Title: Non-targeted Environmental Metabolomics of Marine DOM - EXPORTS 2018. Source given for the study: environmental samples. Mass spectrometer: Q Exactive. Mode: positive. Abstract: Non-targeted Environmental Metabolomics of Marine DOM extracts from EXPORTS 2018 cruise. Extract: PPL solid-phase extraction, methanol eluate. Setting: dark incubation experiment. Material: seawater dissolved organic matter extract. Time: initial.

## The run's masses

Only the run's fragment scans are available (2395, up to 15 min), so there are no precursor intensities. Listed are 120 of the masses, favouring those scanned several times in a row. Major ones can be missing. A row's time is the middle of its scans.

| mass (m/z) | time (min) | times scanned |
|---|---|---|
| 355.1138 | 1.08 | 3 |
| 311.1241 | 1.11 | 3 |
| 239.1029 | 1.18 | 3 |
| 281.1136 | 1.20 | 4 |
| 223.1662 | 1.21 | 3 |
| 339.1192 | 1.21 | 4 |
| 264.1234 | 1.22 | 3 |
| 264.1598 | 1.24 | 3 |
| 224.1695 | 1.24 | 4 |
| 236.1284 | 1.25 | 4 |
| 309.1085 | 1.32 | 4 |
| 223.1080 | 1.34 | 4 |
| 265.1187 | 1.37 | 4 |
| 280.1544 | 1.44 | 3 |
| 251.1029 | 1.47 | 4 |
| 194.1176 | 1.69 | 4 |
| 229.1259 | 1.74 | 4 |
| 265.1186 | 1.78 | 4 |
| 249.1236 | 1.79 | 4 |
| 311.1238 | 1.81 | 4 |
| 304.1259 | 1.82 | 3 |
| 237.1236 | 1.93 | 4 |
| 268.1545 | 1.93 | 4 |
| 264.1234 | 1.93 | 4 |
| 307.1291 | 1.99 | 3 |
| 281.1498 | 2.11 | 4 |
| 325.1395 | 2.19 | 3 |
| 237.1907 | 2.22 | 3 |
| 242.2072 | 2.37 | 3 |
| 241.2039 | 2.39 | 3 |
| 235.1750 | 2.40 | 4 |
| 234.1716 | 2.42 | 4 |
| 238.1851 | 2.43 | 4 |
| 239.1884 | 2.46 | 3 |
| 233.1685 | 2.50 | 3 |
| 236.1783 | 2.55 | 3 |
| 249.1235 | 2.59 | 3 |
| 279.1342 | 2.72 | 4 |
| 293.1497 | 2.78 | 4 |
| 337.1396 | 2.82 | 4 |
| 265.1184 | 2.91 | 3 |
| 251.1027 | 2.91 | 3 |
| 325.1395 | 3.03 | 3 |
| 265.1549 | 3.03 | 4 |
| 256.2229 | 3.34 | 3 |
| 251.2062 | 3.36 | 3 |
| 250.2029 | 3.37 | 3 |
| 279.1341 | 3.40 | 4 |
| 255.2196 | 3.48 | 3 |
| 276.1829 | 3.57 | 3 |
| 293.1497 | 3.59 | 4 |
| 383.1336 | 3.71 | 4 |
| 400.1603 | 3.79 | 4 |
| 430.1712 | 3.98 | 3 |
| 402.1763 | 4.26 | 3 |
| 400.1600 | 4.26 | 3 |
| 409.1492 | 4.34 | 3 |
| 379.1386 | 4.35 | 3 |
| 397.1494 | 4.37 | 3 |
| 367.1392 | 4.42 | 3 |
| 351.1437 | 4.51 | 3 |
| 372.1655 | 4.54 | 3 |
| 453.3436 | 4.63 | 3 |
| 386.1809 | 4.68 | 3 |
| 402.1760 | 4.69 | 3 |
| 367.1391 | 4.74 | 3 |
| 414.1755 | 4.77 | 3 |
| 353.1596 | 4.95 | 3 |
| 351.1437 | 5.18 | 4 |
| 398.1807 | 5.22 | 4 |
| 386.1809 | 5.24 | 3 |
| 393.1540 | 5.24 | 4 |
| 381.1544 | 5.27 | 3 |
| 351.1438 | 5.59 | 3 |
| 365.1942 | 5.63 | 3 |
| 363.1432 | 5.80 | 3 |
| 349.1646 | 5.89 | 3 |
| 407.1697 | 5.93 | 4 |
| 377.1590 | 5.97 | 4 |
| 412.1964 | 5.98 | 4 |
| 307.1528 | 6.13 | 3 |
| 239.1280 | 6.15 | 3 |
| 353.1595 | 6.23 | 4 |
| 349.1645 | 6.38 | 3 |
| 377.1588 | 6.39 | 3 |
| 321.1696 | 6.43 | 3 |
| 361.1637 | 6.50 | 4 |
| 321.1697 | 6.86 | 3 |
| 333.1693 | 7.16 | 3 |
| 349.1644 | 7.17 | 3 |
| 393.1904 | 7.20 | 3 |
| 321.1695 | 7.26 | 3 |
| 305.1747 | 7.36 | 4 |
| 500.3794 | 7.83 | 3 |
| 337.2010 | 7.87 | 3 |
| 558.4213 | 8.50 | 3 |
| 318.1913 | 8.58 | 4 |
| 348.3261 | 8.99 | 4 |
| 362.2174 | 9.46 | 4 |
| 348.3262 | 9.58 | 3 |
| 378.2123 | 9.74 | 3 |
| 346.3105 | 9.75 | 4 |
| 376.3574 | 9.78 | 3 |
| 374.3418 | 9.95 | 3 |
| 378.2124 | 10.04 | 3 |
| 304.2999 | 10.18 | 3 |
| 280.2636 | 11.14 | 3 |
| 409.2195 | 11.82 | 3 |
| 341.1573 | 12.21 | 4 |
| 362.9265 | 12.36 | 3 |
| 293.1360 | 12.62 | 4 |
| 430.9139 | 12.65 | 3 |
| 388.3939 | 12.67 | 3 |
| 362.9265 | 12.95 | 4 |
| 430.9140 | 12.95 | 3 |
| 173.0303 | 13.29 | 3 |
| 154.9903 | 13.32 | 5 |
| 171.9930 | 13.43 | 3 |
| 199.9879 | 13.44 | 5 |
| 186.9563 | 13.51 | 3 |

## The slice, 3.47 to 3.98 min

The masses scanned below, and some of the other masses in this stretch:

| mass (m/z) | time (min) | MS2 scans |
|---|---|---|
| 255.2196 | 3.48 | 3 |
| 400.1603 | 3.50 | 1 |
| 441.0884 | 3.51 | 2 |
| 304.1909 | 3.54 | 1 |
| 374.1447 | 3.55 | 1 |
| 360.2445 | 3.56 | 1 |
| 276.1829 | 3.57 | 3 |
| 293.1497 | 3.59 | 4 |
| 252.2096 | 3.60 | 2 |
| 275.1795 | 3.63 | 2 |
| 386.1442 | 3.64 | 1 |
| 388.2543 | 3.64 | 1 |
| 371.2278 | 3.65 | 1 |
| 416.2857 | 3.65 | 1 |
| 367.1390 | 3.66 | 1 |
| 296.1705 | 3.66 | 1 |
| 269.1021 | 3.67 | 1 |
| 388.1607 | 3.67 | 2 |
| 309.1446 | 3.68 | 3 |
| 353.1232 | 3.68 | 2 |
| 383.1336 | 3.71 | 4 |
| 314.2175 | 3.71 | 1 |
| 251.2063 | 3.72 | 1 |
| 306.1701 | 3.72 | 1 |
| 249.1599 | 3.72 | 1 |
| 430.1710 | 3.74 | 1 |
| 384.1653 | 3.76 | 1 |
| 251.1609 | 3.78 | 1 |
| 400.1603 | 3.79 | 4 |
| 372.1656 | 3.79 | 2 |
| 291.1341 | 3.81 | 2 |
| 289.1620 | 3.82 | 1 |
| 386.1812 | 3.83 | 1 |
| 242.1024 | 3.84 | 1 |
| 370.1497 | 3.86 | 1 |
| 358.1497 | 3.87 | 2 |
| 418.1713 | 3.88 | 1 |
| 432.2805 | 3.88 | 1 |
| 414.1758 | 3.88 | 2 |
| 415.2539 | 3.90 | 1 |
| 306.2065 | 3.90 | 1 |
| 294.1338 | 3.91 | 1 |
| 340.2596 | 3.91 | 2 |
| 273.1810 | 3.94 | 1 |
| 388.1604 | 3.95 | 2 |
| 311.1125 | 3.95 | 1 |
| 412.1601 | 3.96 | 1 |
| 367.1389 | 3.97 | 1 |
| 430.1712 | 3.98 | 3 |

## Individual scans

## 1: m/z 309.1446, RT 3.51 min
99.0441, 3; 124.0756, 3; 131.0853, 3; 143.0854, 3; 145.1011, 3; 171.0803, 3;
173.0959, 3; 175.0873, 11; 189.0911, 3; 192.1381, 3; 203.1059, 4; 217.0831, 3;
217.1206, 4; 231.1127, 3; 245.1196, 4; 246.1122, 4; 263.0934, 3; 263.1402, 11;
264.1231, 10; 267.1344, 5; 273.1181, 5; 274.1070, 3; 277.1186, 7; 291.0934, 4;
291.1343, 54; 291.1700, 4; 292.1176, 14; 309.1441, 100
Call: Composition C15H21N2O5+; not identified further.

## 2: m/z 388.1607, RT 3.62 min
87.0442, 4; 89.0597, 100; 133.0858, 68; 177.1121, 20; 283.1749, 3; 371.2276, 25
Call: Ion C17H26NO9+, likely [M+NH4]+ of C17H22O9; structure open.

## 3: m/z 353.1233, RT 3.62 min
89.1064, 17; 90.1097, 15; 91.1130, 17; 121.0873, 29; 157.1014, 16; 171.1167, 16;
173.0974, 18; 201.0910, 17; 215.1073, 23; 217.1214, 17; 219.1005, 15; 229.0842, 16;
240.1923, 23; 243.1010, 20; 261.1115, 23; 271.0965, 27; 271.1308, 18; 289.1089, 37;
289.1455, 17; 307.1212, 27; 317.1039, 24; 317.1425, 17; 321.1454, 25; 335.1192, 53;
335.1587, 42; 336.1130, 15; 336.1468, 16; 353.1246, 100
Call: Elutes with scan 2, and together they fit one molecule, C17H22O9, as [M+NH4]+ there and [M+H-H2O]+ here. So this ion is probably C17H21O8+.

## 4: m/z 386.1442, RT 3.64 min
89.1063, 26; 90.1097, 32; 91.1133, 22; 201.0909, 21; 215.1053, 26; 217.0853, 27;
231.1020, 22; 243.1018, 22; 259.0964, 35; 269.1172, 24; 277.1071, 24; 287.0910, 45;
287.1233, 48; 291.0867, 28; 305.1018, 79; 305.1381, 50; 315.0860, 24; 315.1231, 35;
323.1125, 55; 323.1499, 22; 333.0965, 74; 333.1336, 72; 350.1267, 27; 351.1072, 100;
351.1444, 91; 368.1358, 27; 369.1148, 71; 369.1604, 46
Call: Ion C17H24NO9+, likely [M+NH4]+ of C17H20O9; structure open.

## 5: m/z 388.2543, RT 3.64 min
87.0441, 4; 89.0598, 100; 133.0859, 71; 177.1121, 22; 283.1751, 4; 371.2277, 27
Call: C16H34O9, seen as [M+NH4]+; assigned to Octaethylene glycol, OCCOCCOCCOCCOCCOCCOCCOCCO.
Possible structures for C16H34O9 [M+NH4]+ (probability): Octaethylene glycol, OCCOCCOCCOCCOCCOCCOCCOCCO 91%; something else 9%

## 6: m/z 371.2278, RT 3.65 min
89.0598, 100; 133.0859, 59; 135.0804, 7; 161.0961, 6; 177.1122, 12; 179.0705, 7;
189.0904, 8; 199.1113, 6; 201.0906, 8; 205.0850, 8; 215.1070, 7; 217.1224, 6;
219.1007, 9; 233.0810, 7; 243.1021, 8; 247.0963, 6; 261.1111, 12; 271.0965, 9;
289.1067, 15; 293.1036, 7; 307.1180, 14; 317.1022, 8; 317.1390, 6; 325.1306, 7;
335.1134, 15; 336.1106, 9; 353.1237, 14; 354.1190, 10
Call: Comes out with scan 5, and together they fit one molecule, C16H34O9, as [M+NH4]+ there and [M+H]+ here. [M+H]+ of C16H34O9; probably Octaethylene glycol, OCCOCCOCCOCCOCCOCCOCCOCCO or a near isomer.
Possible structures for C16H34O9 [M+H]+ (probability): Octaethylene glycol, OCCOCCOCCOCCOCCOCCOCCOCCO 36%; something else 64%

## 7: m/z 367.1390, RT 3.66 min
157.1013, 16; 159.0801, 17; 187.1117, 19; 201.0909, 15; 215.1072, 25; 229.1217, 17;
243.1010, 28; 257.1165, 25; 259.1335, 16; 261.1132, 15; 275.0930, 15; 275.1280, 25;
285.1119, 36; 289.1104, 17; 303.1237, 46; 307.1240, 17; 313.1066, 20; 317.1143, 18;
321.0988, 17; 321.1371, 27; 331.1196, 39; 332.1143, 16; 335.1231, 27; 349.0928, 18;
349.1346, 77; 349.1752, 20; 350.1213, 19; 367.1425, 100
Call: Precursor loses 3 H2O to 313.1066, CH2O2 + H2O to 303.1237. Small ions: 159.0801 C11H11O+, 157.1013 C12H13+. No confident formula. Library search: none.

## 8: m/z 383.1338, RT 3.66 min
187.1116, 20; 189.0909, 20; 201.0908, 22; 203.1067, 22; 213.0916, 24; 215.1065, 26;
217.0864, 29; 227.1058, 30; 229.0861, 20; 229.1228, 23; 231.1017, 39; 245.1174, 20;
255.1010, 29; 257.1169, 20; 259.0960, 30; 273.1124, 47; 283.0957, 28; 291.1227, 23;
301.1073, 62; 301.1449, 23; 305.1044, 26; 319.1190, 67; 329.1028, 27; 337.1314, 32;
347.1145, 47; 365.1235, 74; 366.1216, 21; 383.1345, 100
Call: Precursor loses H2O to 365.1235, 3 H2O to 329.1028. Ion C18H23O9+, likely [M+H]+ of C18H22O9; structure open.

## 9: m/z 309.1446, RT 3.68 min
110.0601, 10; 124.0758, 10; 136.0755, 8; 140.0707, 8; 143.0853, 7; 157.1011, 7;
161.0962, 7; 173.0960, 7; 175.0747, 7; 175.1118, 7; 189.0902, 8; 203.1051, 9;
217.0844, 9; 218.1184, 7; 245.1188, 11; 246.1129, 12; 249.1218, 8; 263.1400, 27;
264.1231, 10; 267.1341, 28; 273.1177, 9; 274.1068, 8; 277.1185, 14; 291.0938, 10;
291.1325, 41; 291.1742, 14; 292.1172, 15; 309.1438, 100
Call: Precursor loses NH3 to 292.1172, CH4O to 277.1185, C2H2O to 267.1341, CH2O2 to 263.1400. Composition C15H21N2O5+; not identified further.

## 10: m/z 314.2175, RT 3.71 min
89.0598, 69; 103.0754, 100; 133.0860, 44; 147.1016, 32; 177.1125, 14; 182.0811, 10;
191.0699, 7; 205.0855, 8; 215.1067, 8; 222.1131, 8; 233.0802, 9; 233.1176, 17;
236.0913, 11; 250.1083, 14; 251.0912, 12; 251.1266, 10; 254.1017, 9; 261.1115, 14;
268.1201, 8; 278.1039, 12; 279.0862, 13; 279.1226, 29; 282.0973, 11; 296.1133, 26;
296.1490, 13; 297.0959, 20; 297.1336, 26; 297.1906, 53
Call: Ion C13H32NO7+, likely [M+NH4]+ of C13H28O7; structure open.
Possible structures for C13H28O7 [M+NH4]+ (probability): hexaethylene glycol monomethyl ether, COCCOCCOCCOCCOCCOCCO 46%; something else 54%

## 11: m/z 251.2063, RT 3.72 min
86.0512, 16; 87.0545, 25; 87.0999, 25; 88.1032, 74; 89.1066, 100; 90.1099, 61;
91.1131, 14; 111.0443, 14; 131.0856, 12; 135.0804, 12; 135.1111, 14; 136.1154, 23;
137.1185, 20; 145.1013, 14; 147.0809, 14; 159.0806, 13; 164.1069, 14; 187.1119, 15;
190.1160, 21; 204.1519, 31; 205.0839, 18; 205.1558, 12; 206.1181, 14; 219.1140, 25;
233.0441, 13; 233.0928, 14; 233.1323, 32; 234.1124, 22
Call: No confident formula. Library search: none.

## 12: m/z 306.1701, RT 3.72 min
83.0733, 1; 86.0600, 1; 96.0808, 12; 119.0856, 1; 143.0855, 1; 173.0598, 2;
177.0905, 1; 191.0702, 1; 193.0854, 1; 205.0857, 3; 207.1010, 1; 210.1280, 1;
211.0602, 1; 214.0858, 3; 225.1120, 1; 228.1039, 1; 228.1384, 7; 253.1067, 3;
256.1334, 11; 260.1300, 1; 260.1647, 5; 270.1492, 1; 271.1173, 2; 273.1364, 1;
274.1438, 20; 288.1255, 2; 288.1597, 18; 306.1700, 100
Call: Ion C17H24NO4+, likely [M+H]+ of C17H23NO4; structure open.

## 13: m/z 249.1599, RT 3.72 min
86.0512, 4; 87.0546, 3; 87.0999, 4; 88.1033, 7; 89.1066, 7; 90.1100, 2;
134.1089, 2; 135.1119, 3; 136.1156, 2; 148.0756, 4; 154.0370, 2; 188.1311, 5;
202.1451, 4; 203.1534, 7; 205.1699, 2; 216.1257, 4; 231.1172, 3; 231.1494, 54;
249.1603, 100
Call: Composition C14H21N2O2+; not identified further.

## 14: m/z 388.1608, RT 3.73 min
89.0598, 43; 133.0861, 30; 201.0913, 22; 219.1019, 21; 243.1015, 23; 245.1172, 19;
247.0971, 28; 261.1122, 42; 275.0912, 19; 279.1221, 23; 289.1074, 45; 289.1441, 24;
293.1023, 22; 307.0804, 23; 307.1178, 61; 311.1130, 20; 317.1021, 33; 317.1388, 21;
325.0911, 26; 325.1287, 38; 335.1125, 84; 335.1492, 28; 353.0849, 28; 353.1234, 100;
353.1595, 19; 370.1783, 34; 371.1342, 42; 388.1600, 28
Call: Ion C17H26NO9+, likely [M+NH4]+ of C17H22O9; structure open.

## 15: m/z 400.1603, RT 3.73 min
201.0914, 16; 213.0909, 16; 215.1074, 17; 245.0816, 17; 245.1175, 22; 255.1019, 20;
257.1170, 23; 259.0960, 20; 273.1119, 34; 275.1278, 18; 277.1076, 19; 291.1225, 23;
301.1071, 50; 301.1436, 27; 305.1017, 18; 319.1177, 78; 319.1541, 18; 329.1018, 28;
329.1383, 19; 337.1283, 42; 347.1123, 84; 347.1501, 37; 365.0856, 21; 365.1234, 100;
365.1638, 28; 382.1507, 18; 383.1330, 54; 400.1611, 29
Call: Appears at about the same time as scan 8, and together they fit one molecule, C18H22O9, as [M+H]+ there and [M+NH4]+ here. The ion is then C18H26NO9+.

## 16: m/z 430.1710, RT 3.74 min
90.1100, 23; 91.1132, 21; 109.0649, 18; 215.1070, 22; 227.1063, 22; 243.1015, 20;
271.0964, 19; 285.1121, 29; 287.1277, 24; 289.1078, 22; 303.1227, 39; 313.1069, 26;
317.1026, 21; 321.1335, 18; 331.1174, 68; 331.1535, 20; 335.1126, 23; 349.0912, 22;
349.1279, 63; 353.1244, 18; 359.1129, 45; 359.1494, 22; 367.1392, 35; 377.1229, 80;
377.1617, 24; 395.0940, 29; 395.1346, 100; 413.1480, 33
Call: Ion C19H28NO10+, likely [M+NH4]+ of C19H24O10; structure open.

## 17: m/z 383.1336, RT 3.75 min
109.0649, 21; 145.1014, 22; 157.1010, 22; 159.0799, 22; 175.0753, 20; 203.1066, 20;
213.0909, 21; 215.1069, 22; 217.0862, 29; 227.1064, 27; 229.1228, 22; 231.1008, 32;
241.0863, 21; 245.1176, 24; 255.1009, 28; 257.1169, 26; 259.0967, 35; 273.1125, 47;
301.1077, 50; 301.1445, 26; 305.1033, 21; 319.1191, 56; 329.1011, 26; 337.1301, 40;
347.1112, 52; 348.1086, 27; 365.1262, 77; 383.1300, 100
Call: Precursor loses 3 H2O to 329.1011. Small ions: 157.1010 C12H13+, 145.1014 C11H13+, 109.0649 C7H9O+. No confident formula. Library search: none.

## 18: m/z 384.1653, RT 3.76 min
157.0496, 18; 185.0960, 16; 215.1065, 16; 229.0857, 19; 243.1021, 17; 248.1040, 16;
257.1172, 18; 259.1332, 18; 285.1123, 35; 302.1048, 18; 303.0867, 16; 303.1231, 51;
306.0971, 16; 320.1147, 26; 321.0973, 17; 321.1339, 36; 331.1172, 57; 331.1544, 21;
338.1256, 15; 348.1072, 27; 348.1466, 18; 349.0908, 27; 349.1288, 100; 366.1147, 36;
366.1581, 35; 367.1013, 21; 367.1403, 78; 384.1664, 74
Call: Ion C18H26NO8+, likely [M+NH4]+ of C18H22O8; structure open.

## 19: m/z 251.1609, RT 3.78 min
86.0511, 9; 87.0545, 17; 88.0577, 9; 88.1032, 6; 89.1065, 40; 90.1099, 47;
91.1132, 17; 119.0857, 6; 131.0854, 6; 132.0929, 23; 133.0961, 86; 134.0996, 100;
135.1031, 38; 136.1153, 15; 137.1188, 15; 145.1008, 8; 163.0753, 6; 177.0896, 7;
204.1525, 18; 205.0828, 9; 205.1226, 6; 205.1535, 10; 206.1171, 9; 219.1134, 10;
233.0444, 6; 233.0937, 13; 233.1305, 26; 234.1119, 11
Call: No confident formula. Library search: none.

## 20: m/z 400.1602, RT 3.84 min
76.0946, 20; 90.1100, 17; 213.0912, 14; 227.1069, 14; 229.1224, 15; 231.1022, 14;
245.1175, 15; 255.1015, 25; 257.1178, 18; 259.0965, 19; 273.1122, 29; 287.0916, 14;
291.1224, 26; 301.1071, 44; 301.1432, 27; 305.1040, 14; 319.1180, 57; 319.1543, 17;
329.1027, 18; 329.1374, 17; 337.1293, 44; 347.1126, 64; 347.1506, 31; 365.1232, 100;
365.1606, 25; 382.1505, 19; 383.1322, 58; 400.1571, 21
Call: Comes out with scan 8, and the two masses fit one molecule, C18H22O9, as [M+H]+ there and [M+NH4]+ here. So this ion is probably C18H26NO9+.

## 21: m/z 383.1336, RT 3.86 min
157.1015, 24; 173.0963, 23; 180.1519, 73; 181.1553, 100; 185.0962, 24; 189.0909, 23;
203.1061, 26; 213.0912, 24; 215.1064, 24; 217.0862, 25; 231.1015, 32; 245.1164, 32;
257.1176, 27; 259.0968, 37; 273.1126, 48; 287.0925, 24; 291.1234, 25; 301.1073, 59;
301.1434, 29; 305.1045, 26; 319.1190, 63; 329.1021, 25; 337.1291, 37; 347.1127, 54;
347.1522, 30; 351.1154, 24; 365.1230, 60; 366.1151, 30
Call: Precursor loses H2O to 365.1230, 2 H2O to 347.1127, CH2O2 to 337.1291, 3 H2O to 329.1021. Small ions: 157.1015 C12H13+. No confident formula. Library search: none.

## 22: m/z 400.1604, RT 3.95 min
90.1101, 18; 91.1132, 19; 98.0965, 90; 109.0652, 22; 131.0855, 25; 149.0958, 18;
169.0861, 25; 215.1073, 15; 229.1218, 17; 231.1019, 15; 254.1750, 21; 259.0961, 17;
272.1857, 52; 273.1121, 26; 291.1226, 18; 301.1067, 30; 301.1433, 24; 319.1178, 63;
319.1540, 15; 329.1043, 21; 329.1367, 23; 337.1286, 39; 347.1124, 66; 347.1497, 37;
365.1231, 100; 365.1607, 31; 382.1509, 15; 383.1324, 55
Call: This mass peaks at the same time as that of scan 8, and the two masses fit one molecule, C18H22O9, as [M+H]+ there and [M+NH4]+ here. That would make the ion C18H26NO9+.

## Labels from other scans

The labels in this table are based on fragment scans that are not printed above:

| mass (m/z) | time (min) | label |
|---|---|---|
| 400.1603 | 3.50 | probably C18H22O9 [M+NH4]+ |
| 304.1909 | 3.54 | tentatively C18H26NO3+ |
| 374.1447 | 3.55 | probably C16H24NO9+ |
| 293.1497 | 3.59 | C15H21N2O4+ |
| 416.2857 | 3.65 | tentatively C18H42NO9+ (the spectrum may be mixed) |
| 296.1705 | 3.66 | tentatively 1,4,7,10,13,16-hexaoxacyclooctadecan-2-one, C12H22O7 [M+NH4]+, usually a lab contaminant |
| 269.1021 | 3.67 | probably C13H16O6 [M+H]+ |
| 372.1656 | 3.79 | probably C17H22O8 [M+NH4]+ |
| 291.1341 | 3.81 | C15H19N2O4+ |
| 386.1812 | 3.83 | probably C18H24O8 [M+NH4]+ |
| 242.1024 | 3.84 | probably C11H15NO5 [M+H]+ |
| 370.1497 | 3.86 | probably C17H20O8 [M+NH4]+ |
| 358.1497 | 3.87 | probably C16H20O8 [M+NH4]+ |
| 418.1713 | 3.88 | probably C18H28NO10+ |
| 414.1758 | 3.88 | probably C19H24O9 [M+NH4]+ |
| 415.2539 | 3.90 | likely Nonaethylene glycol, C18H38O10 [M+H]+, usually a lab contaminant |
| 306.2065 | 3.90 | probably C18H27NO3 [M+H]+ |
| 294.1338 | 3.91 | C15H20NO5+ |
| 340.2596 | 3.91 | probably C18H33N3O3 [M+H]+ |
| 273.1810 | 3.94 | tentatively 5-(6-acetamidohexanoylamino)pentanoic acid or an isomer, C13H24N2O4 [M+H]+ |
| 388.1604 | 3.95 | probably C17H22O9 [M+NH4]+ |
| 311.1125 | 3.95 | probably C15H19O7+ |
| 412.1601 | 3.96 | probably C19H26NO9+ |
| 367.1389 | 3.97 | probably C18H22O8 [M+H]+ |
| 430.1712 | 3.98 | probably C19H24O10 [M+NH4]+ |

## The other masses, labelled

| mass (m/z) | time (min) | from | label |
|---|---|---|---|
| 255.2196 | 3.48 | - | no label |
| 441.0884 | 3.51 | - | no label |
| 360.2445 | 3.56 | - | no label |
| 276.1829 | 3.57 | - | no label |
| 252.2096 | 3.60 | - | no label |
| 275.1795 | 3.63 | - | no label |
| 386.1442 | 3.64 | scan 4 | probably C17H20O9 [M+NH4]+ |
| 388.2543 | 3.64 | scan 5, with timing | probably [M+NH4]+ of the molecule that gives 371.2278 (likely Octaethylene glycol or an isomer), usually a lab contaminant |
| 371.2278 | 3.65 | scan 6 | likely Octaethylene glycol or an isomer, C16H34O9 [M+H]+, usually a lab contaminant |
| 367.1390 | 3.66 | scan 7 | no label |
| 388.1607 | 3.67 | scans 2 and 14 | probably C17H22O9 [M+NH4]+ |
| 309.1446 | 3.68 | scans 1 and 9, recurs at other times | C15H21N2O5+ (perhaps background, or a peak's tail) |
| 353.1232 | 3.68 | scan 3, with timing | probably [M+H-H2O]+ of the molecule that gives 388.1607 (C17H22O9) |
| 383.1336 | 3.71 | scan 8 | probably C18H22O9 [M+H]+ |
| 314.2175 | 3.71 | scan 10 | probably C13H28O7 [M+NH4]+ |
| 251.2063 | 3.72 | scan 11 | no label |
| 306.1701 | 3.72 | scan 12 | probably C17H23NO4 [M+H]+ |
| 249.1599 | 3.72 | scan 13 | C14H21N2O2+ |
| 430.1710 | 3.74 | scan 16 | probably C19H24O10 [M+NH4]+ |
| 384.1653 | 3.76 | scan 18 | probably C18H22O8 [M+NH4]+ |
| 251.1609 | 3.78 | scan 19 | no label |
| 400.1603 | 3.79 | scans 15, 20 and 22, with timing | probably [M+NH4]+ of the molecule that gives 383.1336 (C18H22O9) |
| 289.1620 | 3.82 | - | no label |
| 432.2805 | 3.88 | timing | probably [M+NH4]+ of the molecule that gives 415.2539 (likely Nonaethylene glycol), usually a lab contaminant |

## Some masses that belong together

- At 3.65 min, 2 masses probably come from one molecule, likely Octaethylene glycol or an isomer (C16H34O9), usually a lab contaminant: 371.2278 [M+H]+ and 388.2543 [M+NH4]+.
- At 3.67 min, 2 masses probably come from one molecule, C17H22O9: 388.1607 [M+NH4]+ and 353.1232 [M+H-H2O]+.
- At 3.71 min, 2 masses probably come from one molecule, C18H22O9: 383.1336 [M+H]+ and 400.1603 [M+NH4]+.
- At 3.90 min, 2 masses probably come from one molecule, likely Nonaethylene glycol (C18H38O10), usually a lab contaminant: 415.2539 [M+H]+ and 432.2805 [M+NH4]+.